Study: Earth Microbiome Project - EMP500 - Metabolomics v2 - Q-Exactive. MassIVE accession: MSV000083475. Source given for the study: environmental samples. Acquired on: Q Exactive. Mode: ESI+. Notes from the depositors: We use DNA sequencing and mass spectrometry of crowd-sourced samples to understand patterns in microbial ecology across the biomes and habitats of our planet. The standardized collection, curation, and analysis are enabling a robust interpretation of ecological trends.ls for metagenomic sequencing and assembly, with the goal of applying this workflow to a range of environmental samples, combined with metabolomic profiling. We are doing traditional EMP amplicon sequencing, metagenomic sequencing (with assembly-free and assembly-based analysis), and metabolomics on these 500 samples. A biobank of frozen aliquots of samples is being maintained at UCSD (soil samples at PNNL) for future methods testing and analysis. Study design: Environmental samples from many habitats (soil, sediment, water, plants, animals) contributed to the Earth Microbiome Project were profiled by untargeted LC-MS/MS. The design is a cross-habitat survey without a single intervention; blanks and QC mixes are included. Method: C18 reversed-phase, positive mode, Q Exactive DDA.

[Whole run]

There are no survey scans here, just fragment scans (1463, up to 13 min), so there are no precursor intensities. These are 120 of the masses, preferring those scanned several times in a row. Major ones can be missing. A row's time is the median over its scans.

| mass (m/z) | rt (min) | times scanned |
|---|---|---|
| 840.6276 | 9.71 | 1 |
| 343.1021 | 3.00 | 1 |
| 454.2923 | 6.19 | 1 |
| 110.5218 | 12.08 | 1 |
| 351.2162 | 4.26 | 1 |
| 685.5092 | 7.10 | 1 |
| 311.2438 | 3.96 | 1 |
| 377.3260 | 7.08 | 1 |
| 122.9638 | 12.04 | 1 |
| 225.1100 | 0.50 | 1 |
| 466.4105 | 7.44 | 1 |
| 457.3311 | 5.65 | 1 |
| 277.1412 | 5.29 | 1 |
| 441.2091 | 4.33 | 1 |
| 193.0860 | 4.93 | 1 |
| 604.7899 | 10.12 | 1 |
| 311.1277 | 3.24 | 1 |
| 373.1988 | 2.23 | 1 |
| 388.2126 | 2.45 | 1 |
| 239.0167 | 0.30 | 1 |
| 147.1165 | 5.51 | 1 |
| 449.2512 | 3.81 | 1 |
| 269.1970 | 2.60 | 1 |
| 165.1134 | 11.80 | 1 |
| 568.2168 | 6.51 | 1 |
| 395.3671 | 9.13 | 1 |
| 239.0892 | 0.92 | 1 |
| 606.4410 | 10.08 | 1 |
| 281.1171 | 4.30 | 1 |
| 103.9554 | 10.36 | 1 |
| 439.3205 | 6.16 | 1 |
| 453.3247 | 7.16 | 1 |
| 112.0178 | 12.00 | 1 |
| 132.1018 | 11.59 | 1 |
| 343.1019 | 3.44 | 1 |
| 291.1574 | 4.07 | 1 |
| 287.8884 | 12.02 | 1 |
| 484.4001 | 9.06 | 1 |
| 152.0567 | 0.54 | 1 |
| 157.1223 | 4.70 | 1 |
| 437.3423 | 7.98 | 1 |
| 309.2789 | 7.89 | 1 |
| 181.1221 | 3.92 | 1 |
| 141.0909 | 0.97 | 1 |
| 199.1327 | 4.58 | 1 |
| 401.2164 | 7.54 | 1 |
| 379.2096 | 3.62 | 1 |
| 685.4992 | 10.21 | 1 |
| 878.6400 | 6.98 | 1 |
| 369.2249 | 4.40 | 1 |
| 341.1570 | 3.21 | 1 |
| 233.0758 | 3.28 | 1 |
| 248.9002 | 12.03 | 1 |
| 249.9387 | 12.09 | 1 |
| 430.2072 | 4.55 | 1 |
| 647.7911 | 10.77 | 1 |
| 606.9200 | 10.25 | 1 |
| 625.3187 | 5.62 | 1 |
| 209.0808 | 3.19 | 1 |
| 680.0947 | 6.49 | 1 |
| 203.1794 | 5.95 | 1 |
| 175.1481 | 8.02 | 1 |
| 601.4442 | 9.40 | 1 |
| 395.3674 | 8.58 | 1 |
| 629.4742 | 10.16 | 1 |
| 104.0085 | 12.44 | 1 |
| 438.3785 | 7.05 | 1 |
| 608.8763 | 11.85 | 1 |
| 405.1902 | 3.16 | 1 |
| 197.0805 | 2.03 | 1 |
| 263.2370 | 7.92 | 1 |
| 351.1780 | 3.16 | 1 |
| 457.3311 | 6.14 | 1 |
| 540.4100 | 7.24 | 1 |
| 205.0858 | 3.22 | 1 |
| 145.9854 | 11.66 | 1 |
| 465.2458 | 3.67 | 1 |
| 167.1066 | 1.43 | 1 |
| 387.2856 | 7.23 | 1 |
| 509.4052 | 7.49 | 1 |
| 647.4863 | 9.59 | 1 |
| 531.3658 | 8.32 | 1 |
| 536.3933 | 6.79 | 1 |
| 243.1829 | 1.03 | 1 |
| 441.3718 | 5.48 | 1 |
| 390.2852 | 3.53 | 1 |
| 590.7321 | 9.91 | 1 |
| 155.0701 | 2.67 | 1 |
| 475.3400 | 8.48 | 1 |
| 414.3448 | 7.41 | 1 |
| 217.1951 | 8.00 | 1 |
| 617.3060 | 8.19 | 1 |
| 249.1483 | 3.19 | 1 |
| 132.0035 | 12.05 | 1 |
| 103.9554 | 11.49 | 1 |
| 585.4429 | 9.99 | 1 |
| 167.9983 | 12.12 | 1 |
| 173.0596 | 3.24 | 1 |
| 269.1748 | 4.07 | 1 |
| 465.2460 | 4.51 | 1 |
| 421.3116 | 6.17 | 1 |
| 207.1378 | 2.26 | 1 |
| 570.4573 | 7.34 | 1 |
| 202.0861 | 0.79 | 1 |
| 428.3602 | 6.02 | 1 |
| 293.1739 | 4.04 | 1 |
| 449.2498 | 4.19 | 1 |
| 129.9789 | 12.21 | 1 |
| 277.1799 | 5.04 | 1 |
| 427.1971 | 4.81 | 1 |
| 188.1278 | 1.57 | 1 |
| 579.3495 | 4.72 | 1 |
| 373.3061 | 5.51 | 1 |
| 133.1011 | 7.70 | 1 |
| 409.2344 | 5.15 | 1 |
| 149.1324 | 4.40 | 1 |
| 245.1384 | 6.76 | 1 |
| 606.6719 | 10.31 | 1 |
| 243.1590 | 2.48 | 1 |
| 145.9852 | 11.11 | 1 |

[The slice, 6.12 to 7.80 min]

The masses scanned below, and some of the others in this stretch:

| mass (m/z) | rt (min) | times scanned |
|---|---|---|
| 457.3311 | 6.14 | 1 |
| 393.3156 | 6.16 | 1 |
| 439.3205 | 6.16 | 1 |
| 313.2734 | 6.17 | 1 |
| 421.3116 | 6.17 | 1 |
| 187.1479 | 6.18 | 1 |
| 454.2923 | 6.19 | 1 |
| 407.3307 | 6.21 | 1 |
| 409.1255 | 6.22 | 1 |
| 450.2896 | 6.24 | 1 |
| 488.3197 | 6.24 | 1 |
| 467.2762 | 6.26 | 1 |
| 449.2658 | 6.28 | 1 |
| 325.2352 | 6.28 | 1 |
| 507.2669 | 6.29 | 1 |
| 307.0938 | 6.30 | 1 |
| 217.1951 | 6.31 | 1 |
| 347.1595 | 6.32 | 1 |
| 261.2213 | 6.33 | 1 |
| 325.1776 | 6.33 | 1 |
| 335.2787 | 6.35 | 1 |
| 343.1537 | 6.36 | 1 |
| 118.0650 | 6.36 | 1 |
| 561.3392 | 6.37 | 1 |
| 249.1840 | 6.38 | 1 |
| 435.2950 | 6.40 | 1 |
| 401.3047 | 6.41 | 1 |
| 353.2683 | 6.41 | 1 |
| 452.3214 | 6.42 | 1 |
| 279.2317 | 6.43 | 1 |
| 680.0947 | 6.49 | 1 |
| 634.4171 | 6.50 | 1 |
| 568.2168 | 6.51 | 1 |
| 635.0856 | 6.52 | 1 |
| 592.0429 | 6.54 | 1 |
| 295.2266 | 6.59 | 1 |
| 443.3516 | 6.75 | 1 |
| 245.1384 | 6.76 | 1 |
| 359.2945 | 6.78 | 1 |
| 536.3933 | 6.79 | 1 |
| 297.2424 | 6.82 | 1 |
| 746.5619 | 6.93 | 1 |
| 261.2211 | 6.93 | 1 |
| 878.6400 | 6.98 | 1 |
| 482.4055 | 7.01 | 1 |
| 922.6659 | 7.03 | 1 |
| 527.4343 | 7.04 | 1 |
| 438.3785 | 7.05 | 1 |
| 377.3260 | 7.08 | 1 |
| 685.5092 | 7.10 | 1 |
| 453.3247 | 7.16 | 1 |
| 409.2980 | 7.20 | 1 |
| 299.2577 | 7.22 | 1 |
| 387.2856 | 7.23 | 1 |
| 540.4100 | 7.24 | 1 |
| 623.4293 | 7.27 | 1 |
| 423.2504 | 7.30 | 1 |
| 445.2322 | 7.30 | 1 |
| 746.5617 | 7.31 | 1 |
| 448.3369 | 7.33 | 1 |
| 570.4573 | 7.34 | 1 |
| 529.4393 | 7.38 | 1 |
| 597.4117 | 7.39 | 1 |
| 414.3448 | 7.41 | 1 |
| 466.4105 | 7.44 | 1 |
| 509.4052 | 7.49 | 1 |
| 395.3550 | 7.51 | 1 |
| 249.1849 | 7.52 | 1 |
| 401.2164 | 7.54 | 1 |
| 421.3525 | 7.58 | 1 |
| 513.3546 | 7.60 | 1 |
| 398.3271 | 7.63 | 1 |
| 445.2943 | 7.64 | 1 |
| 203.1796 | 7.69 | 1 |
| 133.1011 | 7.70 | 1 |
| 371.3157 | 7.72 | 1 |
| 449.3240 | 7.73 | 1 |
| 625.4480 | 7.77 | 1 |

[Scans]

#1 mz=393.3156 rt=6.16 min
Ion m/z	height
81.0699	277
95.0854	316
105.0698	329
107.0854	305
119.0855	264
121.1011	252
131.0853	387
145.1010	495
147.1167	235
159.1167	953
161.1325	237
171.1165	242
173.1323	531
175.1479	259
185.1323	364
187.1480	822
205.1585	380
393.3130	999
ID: Ion formula C28H41O+; adduct and structure open.
Peak formulas, by exact mass:
m/z 81.0699 C6H9+
m/z 95.0854 C7H11+
m/z 105.0698 C8H9+
m/z 107.0854 C8H11+
m/z 119.0855 C9H11+
m/z 131.0853 C10H11+
m/z 145.1010 C11H13+
m/z 147.1167 C11H15+
m/z 159.1167 C12H15+
m/z 161.1325 C12H17+
m/z 171.1165 C13H15+
m/z 173.1323 C13H17+
m/z 175.1479 C13H19+
m/z 185.1323 C14H17+
m/z 187.1480 C14H19+
m/z 205.1585 C14H21O+
m/z 393.3130 precursor

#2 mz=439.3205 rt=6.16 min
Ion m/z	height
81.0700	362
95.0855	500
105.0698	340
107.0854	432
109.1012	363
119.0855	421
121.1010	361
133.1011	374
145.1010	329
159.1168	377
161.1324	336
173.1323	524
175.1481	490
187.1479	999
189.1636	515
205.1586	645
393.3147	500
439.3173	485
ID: Level 3: related to the [M+H]+ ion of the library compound, CC(=CCCC(C)C1CCC2(C)C3=CCC4C(C)(C)C(=O)CCC4(C)C3CCC12C)C(=O)O, with -CH4 (-16.0313 Da). Formula C29H42O3, [M+H]+. The scaffold is a hypothesis.
Peak formulas, by exact mass:
m/z 81.0700 C6H9+
m/z 95.0855 C7H11+
m/z 105.0698 C8H9+
m/z 107.0854 C8H11+
m/z 109.1012 C8H13+
m/z 119.0855 C9H11+
m/z 133.1011 C10H13+
m/z 145.1010 C11H13+
m/z 159.1168 C12H15+
m/z 161.1324 C12H17+
m/z 173.1323 C13H17+
m/z 175.1481 C13H19+
m/z 187.1479 C14H19+
m/z 189.1636 C14H21+
m/z 205.1586 C14H21O+
m/z 439.3173 precursor

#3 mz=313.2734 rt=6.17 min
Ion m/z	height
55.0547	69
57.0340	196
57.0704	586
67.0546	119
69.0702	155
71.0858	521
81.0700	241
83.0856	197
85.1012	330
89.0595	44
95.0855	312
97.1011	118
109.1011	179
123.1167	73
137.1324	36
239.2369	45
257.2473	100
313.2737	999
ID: Ion formula C19H37O3+; adduct and structure open. Likely class: Glycerolipids. Possibly formed in the source.
Peak formulas, by exact mass:
m/z 55.0547 C4H7+
m/z 57.0340 C3H5O+
m/z 57.0704 C4H9+
m/z 67.0546 C5H7+
m/z 69.0702 C5H9+
m/z 71.0858 C5H11+
m/z 81.0700 C6H9+
m/z 83.0856 C6H11+
m/z 85.1012 C6H13+
m/z 95.0855 C7H11+
m/z 97.1011 C7H13+
m/z 109.1011 C8H13+
m/z 123.1167 C9H15+
m/z 137.1324 C10H17+
m/z 239.2369 C16H31O+ (C3H6O2 lost)
m/z 257.2473 C16H33O2+ (C3H4O lost)
m/z 313.2737 precursor

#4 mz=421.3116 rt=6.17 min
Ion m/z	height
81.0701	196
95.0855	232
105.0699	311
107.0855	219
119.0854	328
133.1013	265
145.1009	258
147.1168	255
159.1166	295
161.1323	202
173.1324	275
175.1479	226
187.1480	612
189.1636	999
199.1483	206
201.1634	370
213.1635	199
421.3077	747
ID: Appears at about the same time as scan 2, and the two masses fit one molecule, C29H42O3, as [M+H]+ there and [M+H-H2O]+ here. So this ion is probably C29H41O2+.
Peak formulas, by exact mass:
m/z 81.0701 C6H9+
m/z 95.0855 C7H11+
m/z 105.0699 C8H9+
m/z 107.0855 C8H11+
m/z 119.0854 C9H11+
m/z 133.1013 C10H13+
m/z 145.1009 C11H13+
m/z 147.1168 C11H15+
m/z 159.1166 C12H15+
m/z 161.1323 C12H17+
m/z 173.1324 C13H17+
m/z 175.1479 C13H19+
m/z 187.1480 C14H19+
m/z 189.1636 C14H21+
m/z 199.1483 C15H19+
m/z 201.1634 C15H21+
m/z 213.1635 C16H21+
m/z 421.3077 precursor

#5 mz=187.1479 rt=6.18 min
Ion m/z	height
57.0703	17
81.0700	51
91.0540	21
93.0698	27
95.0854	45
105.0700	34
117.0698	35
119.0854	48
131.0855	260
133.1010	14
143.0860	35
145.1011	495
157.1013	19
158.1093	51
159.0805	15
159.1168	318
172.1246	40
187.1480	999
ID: Ion formula C14H19+; adduct and structure open.
Peak formulas, by exact mass:
m/z 81.0700 C6H9+
m/z 91.0540 C7H7+ (C7H12 lost)
m/z 93.0698 C7H9+ (C7H10 lost)
m/z 95.0854 C7H11+ (C7H8 lost)
m/z 105.0700 C8H9+ (C6H10 lost)
m/z 117.0698 C9H9+ (C5H10 lost)
m/z 119.0854 C9H11+ (C5H8 lost)
m/z 131.0855 C10H11+ (C4H8 lost)
m/z 143.0860 C11H11+ (C3H8 lost)
m/z 145.1011 C11H13+ (C3H6 lost)
m/z 158.1093 C12H14+•
m/z 159.1168 C12H15+ (C2H4 lost)
m/z 187.1480 precursor

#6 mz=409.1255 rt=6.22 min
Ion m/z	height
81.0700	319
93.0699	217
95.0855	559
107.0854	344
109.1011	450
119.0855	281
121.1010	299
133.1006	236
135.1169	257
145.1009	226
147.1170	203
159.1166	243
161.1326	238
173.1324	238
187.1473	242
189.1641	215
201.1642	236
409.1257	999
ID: Ion formula probably C21H22NaO7+. A better scan would help confirm this.
Peak formulas, by exact mass:
m/z 81.0700 C6H9+
m/z 93.0699 C7H9+
m/z 95.0855 C7H11+
m/z 107.0854 C8H11+
m/z 109.1011 C8H13+
m/z 119.0855 C9H11+
m/z 133.1006 C10H13+
m/z 135.1169 C10H15+
m/z 145.1009 C11H13+
m/z 147.1170 C11H15+
m/z 159.1166 C12H15+
m/z 161.1326 C12H17+
m/z 173.1324 C13H17+
m/z 187.1473 C14H19+
m/z 409.1257 precursor

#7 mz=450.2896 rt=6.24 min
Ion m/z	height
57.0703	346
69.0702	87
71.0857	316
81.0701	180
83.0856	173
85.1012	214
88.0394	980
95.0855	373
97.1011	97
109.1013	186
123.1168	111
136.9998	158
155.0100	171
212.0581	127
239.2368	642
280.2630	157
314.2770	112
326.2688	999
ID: C22H44NO6S+; most likely C22H43NO6S as [M+H]+. No structure assigned. Likely class: Carboxylic acids and derivatives.
Peak formulas, by exact mass:
m/z 57.0703 C4H9+
m/z 69.0702 C5H9+
m/z 71.0857 C5H11+
m/z 81.0701 C6H9+
m/z 83.0856 C6H11+
m/z 85.1012 C6H13+
m/z 88.0394 C3H6NO2+
m/z 95.0855 C7H11+
m/z 97.1011 C7H13+
m/z 109.1013 C8H13+
m/z 123.1168 C9H15+
m/z 212.0581 C6H14NO5S+
m/z 239.2368 C16H31O+
m/z 280.2630 C18H34NO+
m/z 326.2688 C19H36NO3+

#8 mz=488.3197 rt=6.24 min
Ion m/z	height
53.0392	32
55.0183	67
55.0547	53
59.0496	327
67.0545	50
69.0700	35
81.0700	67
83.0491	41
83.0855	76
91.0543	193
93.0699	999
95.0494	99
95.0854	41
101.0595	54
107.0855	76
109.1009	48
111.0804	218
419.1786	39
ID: Ion formula probably C29H46NO3S+. Another ion of the same compound would help confirm this.
Peak formulas, by exact mass:
m/z 55.0183 C3H3O+
m/z 55.0547 C4H7+
m/z 59.0496 C3H7O+
m/z 67.0545 C5H7+
m/z 81.0700 C6H9+
m/z 83.0491 C5H7O+
m/z 83.0855 C6H11+
m/z 91.0543 C7H7+
m/z 93.0699 C7H9+
m/z 95.0494 C6H7O+
m/z 95.0854 C7H11+
m/z 101.0595 C5H9O2+
m/z 107.0855 C8H11+
m/z 109.1009 C8H13+
m/z 111.0804 C7H11O+

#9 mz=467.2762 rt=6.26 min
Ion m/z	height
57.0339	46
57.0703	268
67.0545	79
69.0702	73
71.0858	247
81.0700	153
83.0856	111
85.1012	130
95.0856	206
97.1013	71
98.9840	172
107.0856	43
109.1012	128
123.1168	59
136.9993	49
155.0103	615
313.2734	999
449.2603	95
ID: Ion formula probably C22H44O8P+. Likely class: Glycerophospholipids.
Peak formulas, by exact mass:
m/z 57.0339 C3H5O+
m/z 57.0703 C4H9+
m/z 67.0545 C5H7+
m/z 69.0702 C5H9+
m/z 71.0858 C5H11+
m/z 81.0700 C6H9+
m/z 83.0856 C6H11+
m/z 85.1012 C6H13+
m/z 95.0856 C7H11+
m/z 97.1013 C7H13+
m/z 98.9840 H4O4P+
m/z 107.0856 C8H11+
m/z 109.1012 C8H13+
m/z 123.1168 C9H15+
m/z 136.9993 C3H6O4P+
m/z 155.0103 C3H8O5P+
m/z 313.2734 C19H37O3+

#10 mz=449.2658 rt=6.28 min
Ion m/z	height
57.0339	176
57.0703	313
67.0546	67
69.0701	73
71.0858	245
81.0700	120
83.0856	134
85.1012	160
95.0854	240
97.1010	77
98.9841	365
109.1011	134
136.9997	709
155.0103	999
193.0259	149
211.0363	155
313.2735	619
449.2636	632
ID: By mass alone: 109.1011 C8H13+, 97.1010 C7H13+, 95.0854 C7H11+, 85.1012 C6H13+, 83.0856 C6H11+, 81.0700 C6H9+, 71.0858 C5H11+, 69.0701 C5H9+, 67.0546 C5H7+, 57.0703 C4H9+, 57.0339 C3H5O+. Tentative formulas, best first: C22H42O7P+ 0.41.

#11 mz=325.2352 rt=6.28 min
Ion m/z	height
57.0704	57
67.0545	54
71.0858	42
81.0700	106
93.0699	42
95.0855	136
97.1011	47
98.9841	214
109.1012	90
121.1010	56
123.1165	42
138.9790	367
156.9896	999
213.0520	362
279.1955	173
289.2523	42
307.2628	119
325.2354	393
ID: Ion formula probably C17H34NaO4+.

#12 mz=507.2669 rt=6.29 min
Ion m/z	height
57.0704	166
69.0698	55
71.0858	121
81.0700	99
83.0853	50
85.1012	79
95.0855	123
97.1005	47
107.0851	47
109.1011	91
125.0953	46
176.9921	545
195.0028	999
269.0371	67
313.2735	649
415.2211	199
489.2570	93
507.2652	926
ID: By mass alone: 109.1011 C8H13+, 95.0855 C7H11+, 85.1012 C6H13+, 81.0700 C6H9+, 71.0858 C5H11+, 69.0698 C5H9+, 57.0704 C4H9+.

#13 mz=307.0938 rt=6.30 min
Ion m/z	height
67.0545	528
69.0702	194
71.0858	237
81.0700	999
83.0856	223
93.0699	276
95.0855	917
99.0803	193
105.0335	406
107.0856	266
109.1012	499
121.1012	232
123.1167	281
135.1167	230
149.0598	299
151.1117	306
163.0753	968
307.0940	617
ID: C17H16NaO4+; most likely C17H16O4 as [M+Na]+. No structure assigned.
Structure candidates for C17H16O4 [M+Na]+, most likely first:
CC(COC(=O)c1ccccc1)OC(=O)c1ccccc1, p=0.09
(7-methyl-3,4-dihydro-2H-1,5-benzodioxepin-3-yl) benzoate, Cc1ccc2c(c1)OCC(OC(=O)c1ccccc1)CO2, p=0.06
other, p=0.85
Peak formulas, by exact mass:
m/z 67.0545 C5H7+
m/z 69.0702 C5H9+
m/z 71.0858 C5H11+
m/z 81.0700 C6H9+
m/z 83.0856 C6H11+
m/z 93.0699 C7H9+
m/z 95.0855 C7H11+
m/z 99.0803 C6H11O+
m/z 105.0335 C7H5O+
m/z 107.0856 C8H11+
m/z 149.0598 C9H9O2+
m/z 163.0753 C10H11O2+
m/z 307.0940 precursor

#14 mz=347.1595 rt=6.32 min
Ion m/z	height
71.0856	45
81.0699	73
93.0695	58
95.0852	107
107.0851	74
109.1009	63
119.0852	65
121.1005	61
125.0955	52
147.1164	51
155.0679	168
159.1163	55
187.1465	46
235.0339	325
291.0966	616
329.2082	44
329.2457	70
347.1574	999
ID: C14H29NaO6P+; most likely C14H29O6P as [M+Na]+. No structure assigned. Another ion of the same compound would help confirm this.
Peak formulas, by exact mass:
m/z 71.0856 C5H11+
m/z 81.0699 C6H9+
m/z 93.0695 C7H9+
m/z 95.0852 C7H11+
m/z 107.0851 C8H11+
m/z 109.1009 C8H13+
m/z 119.0852 C9H11+
m/z 125.0955 C8H13O+
m/z 147.1164 C11H15+
m/z 155.0679 C6H12NaO3+
m/z 159.1163 C12H15+
m/z 235.0339 C6H13NaO6P+
m/z 291.0966 C10H21NaO6P+ (C4H8 lost)
m/z 347.1574 precursor

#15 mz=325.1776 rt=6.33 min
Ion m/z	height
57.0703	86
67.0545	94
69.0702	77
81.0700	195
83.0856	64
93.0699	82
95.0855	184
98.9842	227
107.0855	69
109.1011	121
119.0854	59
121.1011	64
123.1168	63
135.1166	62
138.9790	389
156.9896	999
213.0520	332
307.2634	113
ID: Elutes with scan 14, and the two masses fit one molecule, C14H29O6P, as [M+Na]+ there and [M+H]+ here. From this scan alone: Likely metal adduct ion.

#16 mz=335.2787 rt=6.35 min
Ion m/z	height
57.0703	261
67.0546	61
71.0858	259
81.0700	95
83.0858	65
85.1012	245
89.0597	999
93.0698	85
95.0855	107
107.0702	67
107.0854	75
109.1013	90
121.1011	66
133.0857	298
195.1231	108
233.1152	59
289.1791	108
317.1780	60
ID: Tentatively 2-[2-[2-(2-decoxyethoxy)ethoxy]ethoxy]ethanol, CCCCCCCCCCOCCOCCOCCOCCO or a related isomer (C18H38O5, [M+H]+). Likely class: Organooxygen compounds.
Peak formulas, by exact mass:
m/z 57.0703 C4H9+
m/z 67.0546 C5H7+
m/z 71.0858 C5H11+
m/z 81.0700 C6H9+
m/z 83.0858 C6H11+
m/z 85.1012 C6H13+
m/z 93.0698 C7H9+
m/z 95.0855 C7H11+
m/z 107.0702 C4H11O3+
m/z 107.0854 C8H11+
m/z 109.1013 C8H13+
m/z 195.1231 C8H19O5+

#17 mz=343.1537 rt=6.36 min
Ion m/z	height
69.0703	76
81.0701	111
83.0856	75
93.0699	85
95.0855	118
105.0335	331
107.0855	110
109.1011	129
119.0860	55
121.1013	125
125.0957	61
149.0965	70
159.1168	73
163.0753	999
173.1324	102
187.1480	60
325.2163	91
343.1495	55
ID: [M+H]+ of C20H22O5; best candidate, uncertain: Di(propylene glycol) dibenzoate, CC(COCC(C)OC(=O)c1ccccc1)OC(=O)c1ccccc1. Likely class: Benzene and substituted derivatives.
Structure candidates for C20H22O5 [M+H]+, most likely first:
Di(propylene glycol) dibenzoate, CC(COCC(C)OC(=O)c1ccccc1)OC(=O)c1ccccc1, p=0.55
2-(2-benzoyloxypropoxy)propyl benzoate, CC(COC(=O)c1ccccc1)OCC(C)OC(=O)c1ccccc1, p=0.08
1-(1-benzoyloxypropoxy)propyl benzoate, CCC(OC(=O)c1ccccc1)OC(CC)OC(=O)c1ccccc1, p=0.05
3-(3-benzoyloxypropoxy)propyl benzoate, O=C(OCCCOCCCOC(=O)c1ccccc1)c1ccccc1, p=0.04
2-(1-benzoyloxypropan-2-yloxy)propyl benzoate, CC(COC(=O)c1ccccc1)OC(C)COC(=O)c1ccccc1, p=0.03
other, p=0.25
Peak formulas, by exact mass:
m/z 69.0703 C5H9+
m/z 81.0701 C6H9+
m/z 83.0856 C6H11+
m/z 93.0699 C7H9+
m/z 95.0855 C7H11+
m/z 105.0335 C7H5O+
m/z 107.0855 C8H11+
m/z 109.1011 C8H13+
m/z 119.0860 C9H11+
m/z 125.0957 C8H13O+
m/z 149.0965 C10H13O+
m/z 159.1168 C12H15+
m/z 163.0753 C10H11O2+
m/z 173.1324 C13H17+
m/z 187.1480 C14H19+

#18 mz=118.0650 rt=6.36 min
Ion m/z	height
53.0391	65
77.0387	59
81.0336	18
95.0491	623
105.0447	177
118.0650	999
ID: Ion formula probably C8H8N+.

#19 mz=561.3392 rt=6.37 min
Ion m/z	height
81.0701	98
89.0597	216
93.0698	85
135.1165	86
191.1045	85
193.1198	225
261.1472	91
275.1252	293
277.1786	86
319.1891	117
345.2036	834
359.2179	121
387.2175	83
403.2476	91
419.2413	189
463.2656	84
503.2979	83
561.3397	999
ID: C30H50NaO8+; most likely C30H50O8 as [M+Na]+. No structure assigned.
Peak formulas, by exact mass:
m/z 81.0701 C6H9+
m/z 93.0698 C7H9+
m/z 135.1165 C10H15+
m/z 191.1045 C10H16NaO2+
m/z 193.1198 C10H18NaO2+
m/z 275.1252 C14H20NaO4+
m/z 319.1891 C19H27O4+
m/z 345.2036 C19H30NaO4+
m/z 359.2179 C20H32NaO4+
m/z 403.2476 C24H35O5+
m/z 463.2656 C24H40NaO7+ (C6H10O lost)
m/z 503.2979 C27H44NaO7+ (C3H6O lost)
m/z 561.3397 precursor

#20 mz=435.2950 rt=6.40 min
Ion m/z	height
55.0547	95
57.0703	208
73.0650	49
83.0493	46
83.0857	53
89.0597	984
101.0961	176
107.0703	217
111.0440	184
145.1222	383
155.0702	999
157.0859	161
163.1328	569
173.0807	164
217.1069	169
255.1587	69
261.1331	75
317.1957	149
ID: C22H42O8, seen as [M+H]+. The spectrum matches Bis[2-(2-butoxyethoxy)ethyl] hexandioate, CCCCOCCOCCOC(=O)CCCCC(=O)OCCOCCOCCCC (MSI level 2).
Peak formulas, by exact mass:
m/z 55.0547 C4H7+
m/z 57.0703 C4H9+ (piece *CCCC)
m/z 73.0650 C4H9O+ (piece *OCCCC)
m/z 83.0493 C5H7O+
m/z 83.0857 C6H11+
m/z 89.0597 C4H9O2+
m/z 101.0961 C6H13O+ (piece *CCOCCCC)
m/z 107.0703 C4H11O3+
m/z 111.0440 C6H7O2+
m/z 145.1222 C8H17O2+ (piece *CCOCCOCCCC)
m/z 155.0702 C8H11O3+
m/z 157.0859 C8H13O3+
m/z 163.1328 C8H19O3+ (piece *OCCOCCOCCCC)
m/z 173.0807 C8H13O4+
m/z 217.1069 C10H17O5+
m/z 261.1331 C12H21O6+
m/z 317.1957 C16H29O6+ (piece *CCOC(=O)CCCCC(=O)OCCOCCOCCCC)

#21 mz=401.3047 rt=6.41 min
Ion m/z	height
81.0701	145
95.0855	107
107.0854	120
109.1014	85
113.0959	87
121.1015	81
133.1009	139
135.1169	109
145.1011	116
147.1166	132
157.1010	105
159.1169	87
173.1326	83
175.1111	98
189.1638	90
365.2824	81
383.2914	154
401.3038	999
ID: Ion formula C26H41O3+; adduct and structure open. Likely class: Steroids and steroid derivatives.
Structure candidates for C26H40O3 [M+H]+, most likely first:
Inecalcitol, CC(CC#CC(C)(C)O)C1CCC2C(=CC=C3CC(O)CC(O)C3)CCCC21C, p=0.10
CCC(=O)CCC(C)C1CCC2C3C(=O)C=C4CC(O)CCC4(C)C3CCC12C (in silico), p=0.06
CCC(=O)CCC(C)C1CCC2C3CCC4=CC(=O)CCC4(C)C3(O)CCC12C, p=0.05
other, p=0.79
Peak formulas, by exact mass:
m/z 81.0701 C6H9+
m/z 95.0855 C7H11+
m/z 107.0854 C8H11+
m/z 109.1014 C8H13+
m/z 113.0959 C7H13O+
m/z 133.1009 C10H13+
m/z 135.1169 C10H15+
m/z 145.1011 C11H13+
m/z 147.1166 C11H15+
m/z 157.1010 C12H13+
m/z 159.1169 C12H15+
m/z 173.1326 C13H17+
m/z 175.1111 C12H15O+
m/z 189.1638 C14H21+
m/z 365.2824 C26H37O+ (2 H2O lost)
m/z 401.3038 precursor

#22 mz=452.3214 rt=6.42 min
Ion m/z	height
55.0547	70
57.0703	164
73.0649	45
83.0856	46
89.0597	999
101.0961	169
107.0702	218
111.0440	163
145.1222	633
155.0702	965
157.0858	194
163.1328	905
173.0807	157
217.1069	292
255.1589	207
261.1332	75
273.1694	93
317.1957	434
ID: Comes out with scan 20, and together they fit one molecule, C22H42O8, as [M+H]+ there and [M+NH4]+ here. [M+NH4]+ of C22H42O8, probably Bis[2-(2-butoxyethoxy)ethyl] hexandioate, CCCCOCCOCCOC(=O)CCCCC(=O)OCCOCCOCCCC.
Structure candidates for C22H42O8 [M+NH4]+, most likely first:
Bis[2-(2-butoxyethoxy)ethyl] hexandioate, CCCCOCCOCCOC(=O)CCCCC(=O)OCCOCCOCCCC, p=0.71
bis[2-(2-butoxyethoxy)ethyl] 2-propylpropanedioate, CCCCOCCOCCOC(=O)C(CCC)C(=O)OCCOCCOCCCC, p=0.03
other, p=0.26
Peak formulas, by exact mass:
m/z 55.0547 C4H7+
m/z 57.0703 C4H9+ (piece *CCCC)
m/z 73.0649 C4H9O+ (piece *OCCCC)
m/z 83.0856 C6H11+
m/z 89.0597 C4H9O2+
m/z 101.0961 C6H13O+ (piece *CCOCCCC)
m/z 107.0702 C4H11O3+
m/z 111.0440 C6H7O2+
m/z 145.1222 C8H17O2+ (piece *CCOCCOCCCC)
m/z 155.0702 C8H11O3+
m/z 157.0858 C8H13O3+
m/z 163.1328 C8H19O3+ (piece *OCCOCCOCCCC)
m/z 173.0807 C8H13O4+
m/z 217.1069 C10H17O5+

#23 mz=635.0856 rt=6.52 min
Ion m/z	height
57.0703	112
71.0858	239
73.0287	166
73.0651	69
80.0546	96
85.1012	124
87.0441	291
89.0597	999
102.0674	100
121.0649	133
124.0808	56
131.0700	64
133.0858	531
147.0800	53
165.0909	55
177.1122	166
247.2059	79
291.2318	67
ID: By mass alone: 133.0858 C6H13O3+, 131.0700 C6H11O3+, 121.0649 C8H9O+, 89.0597 C4H9O2+, 87.0441 C4H7O2+, 85.1012 C6H13+, 73.0651 C4H9O+, 73.0287 C3H5O2+, 71.0858 C5H11+, 57.0703 C4H9+. Tentative formulas, best first: C25H24NaO18+ 0.46; C20H28O21P+ 0.27; C27H23O18+ 0.26.

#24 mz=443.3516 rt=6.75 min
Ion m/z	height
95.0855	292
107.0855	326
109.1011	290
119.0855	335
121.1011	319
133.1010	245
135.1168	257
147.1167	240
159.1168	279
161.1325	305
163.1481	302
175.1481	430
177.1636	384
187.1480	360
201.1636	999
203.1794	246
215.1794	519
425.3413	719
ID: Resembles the [M+H]+ spectrum of a known compound (C=C(C)C1CCC2(C(=O)O)CCC3(C)C(CCC4C5(C)CCC(=O)C(C)(C)C5C(O)CC43C)C12, m/z 471.3469); the precursor differs by -CO. Ion C29H47O3+, neutral C29H46O3. Treat the relationship as a lead only.
Peak formulas, by exact mass:
m/z 95.0855 C7H11+
m/z 107.0855 C8H11+
m/z 109.1011 C8H13+
m/z 119.0855 C9H11+
m/z 133.1010 C10H13+
m/z 135.1168 C10H15+
m/z 147.1167 C11H15+
m/z 159.1168 C12H15+
m/z 161.1325 C12H17+
m/z 163.1481 C12H19+
m/z 175.1481 C13H19+
m/z 177.1636 C13H21+
m/z 187.1480 C14H19+
m/z 201.1636 C15H21+
m/z 203.1794 C15H23+
m/z 215.1794 C16H23+
m/z 425.3413 C29H45O2+ (H2O lost)

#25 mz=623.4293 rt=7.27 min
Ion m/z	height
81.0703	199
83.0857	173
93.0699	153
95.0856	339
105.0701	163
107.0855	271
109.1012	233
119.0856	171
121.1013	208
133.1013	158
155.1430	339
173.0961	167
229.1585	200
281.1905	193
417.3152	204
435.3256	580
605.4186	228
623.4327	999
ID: Ion formula C39H59O6+; adduct and structure open.
Peak formulas, by exact mass:
m/z 81.0703 C6H9+
m/z 83.0857 C6H11+
m/z 93.0699 C7H9+
m/z 95.0856 C7H11+
m/z 105.0701 C8H9+
m/z 107.0855 C8H11+
m/z 109.1012 C8H13+
m/z 119.0856 C9H11+
m/z 133.1013 C10H13+
m/z 155.1430 C10H19O+
m/z 173.0961 C12H13O+
m/z 229.1585 C16H21O+
m/z 281.1905 C20H25O+
m/z 417.3152 C30H41O+
m/z 435.3256 C30H43O2+
m/z 605.4186 C39H57O5+ (H2O lost)
m/z 623.4327 precursor

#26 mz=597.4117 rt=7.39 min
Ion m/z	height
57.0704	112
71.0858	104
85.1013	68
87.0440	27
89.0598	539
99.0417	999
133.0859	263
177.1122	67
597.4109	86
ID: Ion formula probably C35H58NaO6+. Another ion of the same compound would help confirm this.
Peak formulas, by exact mass:
m/z 57.0704 C4H9+
m/z 71.0858 C5H11+
m/z 85.1013 C6H13+
m/z 99.0417 C3H8NaO2+
m/z 597.4109 precursor

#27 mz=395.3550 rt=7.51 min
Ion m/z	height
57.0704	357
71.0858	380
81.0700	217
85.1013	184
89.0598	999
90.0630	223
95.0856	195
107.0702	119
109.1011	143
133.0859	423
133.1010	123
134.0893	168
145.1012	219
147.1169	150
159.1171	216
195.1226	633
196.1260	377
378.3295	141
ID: Precursor loses NH3 to 378.3295. By mass alone: 159.1171 C12H15+, 147.1169 C11H15+, 145.1012 C11H13+, 133.1010 C10H13+, 133.0859 C6H13O3+, 109.1011 C8H13+, 107.0702 C4H11O3+, 95.0856 C7H11+, 89.0598 C4H9O2+, 85.1013 C6H13+, 81.0700 C6H9+, 71.0858 C5H11+, 57.0704 C4H9+.

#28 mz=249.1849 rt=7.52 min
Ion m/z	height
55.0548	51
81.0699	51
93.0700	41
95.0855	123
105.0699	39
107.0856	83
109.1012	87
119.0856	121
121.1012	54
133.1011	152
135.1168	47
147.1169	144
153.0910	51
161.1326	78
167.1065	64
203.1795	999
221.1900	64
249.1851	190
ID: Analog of b-Caryophyllene oxide (C=C1CCC2OC2(C)CCC2C1CC2(C)C); mass difference +27.9949, +CO. Formula C16H24O2, [M+H]+. Treat the relationship as a lead only.
Peak formulas, by exact mass:
m/z 81.0699 C6H9+
m/z 93.0700 C7H9+
m/z 95.0855 C7H11+
m/z 105.0699 C8H9+
m/z 107.0856 C8H11+
m/z 109.1012 C8H13+
m/z 119.0856 C9H11+
m/z 133.1011 C10H13+
m/z 135.1168 C10H15+
m/z 147.1169 C11H15+
m/z 153.0910 C9H13O2+ (C7H12 lost)
m/z 161.1326 C12H17+ (C4H8O2 lost)
m/z 167.1065 C10H15O2+ (C6H10 lost)
m/z 203.1795 C15H23+ (CH2O2 lost)
m/z 221.1900 C15H25O+ (CO lost)
m/z 249.1851 precursor

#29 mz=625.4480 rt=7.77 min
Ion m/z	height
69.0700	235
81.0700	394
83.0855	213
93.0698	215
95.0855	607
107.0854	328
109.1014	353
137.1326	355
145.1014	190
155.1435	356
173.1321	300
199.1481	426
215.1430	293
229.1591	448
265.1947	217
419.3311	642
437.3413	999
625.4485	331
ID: Ion formula C39H61O6+; adduct and structure open.
Peak formulas, by exact mass:
m/z 69.0700 C5H9+
m/z 81.0700 C6H9+
m/z 83.0855 C6H11+
m/z 93.0698 C7H9+
m/z 95.0855 C7H11+
m/z 107.0854 C8H11+
m/z 109.1014 C8H13+
m/z 137.1326 C10H17+
m/z 145.1014 C11H13+
m/z 155.1435 C10H19O+
m/z 173.1321 C13H17+
m/z 199.1481 C15H19+
m/z 215.1430 C15H19O+
m/z 229.1591 C16H21O+
m/z 265.1947 C20H25+
m/z 419.3311 C30H43O+
m/z 437.3413 C30H45O2+
m/z 625.4485 precursor

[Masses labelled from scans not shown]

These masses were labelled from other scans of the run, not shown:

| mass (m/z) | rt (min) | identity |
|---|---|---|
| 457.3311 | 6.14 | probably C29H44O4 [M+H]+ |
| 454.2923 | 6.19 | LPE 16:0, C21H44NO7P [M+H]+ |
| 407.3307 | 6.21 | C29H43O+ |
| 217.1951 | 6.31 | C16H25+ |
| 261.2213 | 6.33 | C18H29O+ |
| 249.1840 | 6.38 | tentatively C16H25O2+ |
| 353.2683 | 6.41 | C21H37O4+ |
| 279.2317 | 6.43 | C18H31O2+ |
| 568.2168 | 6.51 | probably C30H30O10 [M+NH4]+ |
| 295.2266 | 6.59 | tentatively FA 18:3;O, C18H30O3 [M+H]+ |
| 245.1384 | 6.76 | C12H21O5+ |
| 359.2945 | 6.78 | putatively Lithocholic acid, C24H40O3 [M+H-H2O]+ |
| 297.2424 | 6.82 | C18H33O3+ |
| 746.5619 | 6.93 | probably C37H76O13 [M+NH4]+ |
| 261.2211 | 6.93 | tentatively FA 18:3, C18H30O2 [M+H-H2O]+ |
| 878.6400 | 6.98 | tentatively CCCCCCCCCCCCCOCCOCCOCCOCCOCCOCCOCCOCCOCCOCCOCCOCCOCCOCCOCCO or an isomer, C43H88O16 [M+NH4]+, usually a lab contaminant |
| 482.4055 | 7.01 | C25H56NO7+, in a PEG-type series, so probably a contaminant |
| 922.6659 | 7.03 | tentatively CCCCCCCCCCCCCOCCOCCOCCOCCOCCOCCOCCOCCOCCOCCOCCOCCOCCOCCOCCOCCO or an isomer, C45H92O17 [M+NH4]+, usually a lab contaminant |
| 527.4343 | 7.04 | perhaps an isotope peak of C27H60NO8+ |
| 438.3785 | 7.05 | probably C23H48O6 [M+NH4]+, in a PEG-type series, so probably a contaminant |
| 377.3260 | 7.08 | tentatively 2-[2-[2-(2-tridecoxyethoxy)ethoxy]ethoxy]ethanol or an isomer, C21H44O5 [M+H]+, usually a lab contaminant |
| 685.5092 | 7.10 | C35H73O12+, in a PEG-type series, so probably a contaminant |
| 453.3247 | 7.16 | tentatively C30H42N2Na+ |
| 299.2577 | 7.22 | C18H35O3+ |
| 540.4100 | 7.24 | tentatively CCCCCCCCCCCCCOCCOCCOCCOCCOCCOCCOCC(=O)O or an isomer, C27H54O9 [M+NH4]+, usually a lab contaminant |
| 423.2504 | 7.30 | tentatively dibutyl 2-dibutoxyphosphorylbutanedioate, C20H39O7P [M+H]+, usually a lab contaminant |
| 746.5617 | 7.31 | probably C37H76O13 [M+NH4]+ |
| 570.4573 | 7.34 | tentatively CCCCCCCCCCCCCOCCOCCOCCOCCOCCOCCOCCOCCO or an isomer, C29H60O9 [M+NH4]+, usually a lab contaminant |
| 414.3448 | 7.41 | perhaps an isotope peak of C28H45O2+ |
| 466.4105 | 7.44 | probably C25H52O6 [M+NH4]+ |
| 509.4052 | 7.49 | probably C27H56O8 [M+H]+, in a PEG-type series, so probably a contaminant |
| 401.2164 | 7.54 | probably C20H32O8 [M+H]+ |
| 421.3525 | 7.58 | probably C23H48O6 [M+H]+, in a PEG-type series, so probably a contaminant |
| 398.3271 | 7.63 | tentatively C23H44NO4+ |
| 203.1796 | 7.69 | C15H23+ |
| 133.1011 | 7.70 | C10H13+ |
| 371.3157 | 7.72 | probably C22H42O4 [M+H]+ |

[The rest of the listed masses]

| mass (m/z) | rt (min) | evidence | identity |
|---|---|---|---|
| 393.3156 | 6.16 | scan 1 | C28H41O+ |
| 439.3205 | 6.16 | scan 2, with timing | probably [M+H-H2O]+ of the molecule that gives 457.3311 (C29H44O4) |
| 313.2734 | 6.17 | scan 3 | C19H37O3+ |
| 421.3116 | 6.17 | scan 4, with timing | probably [M+H-2H2O]+ of the molecule that gives 457.3311 (C29H44O4) |
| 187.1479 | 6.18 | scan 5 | C14H19+ |
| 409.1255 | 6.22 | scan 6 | tentatively C21H22NaO7+ |
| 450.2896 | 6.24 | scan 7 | probably C22H43NO6S [M+H]+ |
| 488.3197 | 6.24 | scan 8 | tentatively C29H46NO3S+ |
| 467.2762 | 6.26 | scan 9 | tentatively C22H44O8P+ |
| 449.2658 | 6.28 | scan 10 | unknown |
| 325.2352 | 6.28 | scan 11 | tentatively C17H34NaO4+ |
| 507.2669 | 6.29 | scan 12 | unknown |
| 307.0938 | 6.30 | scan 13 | probably C17H16O4 [M+Na]+ |
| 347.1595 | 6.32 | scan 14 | probably C14H29O6P [M+Na]+ |
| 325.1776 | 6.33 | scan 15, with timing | probably [M+H]+ of the molecule that gives 347.1595 (C14H29O6P) |
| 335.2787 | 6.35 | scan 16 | tentatively 2-[2-[2-(2-decoxyethoxy)ethoxy]ethoxy]ethanol or an isomer, C18H38O5 [M+H]+, usually a lab contaminant |
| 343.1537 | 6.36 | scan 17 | tentatively Di(propylene glycol) dibenzoate, C20H22O5 [M+H]+, usually a lab contaminant |
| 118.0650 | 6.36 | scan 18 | tentatively C8H8N+ |
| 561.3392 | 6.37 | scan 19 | probably C30H50O8 [M+Na]+ |
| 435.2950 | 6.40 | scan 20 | putatively Bis[2-(2-butoxyethoxy)ethyl] hexandioate, C22H42O8 [M+H]+, usually a lab contaminant |
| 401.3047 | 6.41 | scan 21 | C26H41O3+ |
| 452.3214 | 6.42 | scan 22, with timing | probably [M+NH4]+ of the molecule that gives 435.2950 (putatively Bis[2-(2-butoxyethoxy)ethyl] hexandioate), usually a lab contaminant |
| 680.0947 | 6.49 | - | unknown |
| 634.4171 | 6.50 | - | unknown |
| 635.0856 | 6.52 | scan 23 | unknown |
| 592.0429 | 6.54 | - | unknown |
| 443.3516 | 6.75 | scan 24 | probably C29H46O3 [M+H]+ |
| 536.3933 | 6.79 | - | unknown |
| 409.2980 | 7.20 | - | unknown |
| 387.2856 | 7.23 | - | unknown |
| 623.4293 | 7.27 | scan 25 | C39H59O6+ |
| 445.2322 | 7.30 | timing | probably [M+Na]+ of the molecule that gives 423.2504 (tentatively dibutyl 2-dibutoxyphosphorylbutanedioate), usually a lab contaminant |
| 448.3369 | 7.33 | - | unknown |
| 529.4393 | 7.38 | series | probably a PEG-type polymer or detergent, in a series with steps of C2H4O |
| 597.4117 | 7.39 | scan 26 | tentatively C35H58NaO6+ |
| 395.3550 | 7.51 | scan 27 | unknown |
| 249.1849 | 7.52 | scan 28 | probably C16H24O2 [M+H]+ |
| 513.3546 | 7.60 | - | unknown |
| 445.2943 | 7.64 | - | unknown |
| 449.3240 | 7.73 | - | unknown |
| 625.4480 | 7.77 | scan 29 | C39H61O6+ |

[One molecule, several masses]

- At 6.14 min, 3 masses probably come from one molecule, C29H44O4: 457.3311 [M+H]+, 439.3205 [M+H-H2O]+ and 421.3116 [M+H-2H2O]+.
- At 6.32 min, 2 masses probably come from one molecule, C14H29O6P: 347.1595 [M+Na]+ and 325.1776 [M+H]+.
- At 6.40 min, 2 masses probably come from one molecule, putatively Bis[2-(2-butoxyethoxy)ethyl] hexandioate (C22H42O8), usually a lab contaminant: 435.2950 [M+H]+ and 452.3214 [M+NH4]+.
- At 7.30 min, 2 masses probably come from one molecule, tentatively dibutyl 2-dibutoxyphosphorylbutanedioate (C20H39O7P), usually a lab contaminant: 423.2504 [M+H]+ and 445.2322 [M+Na]+.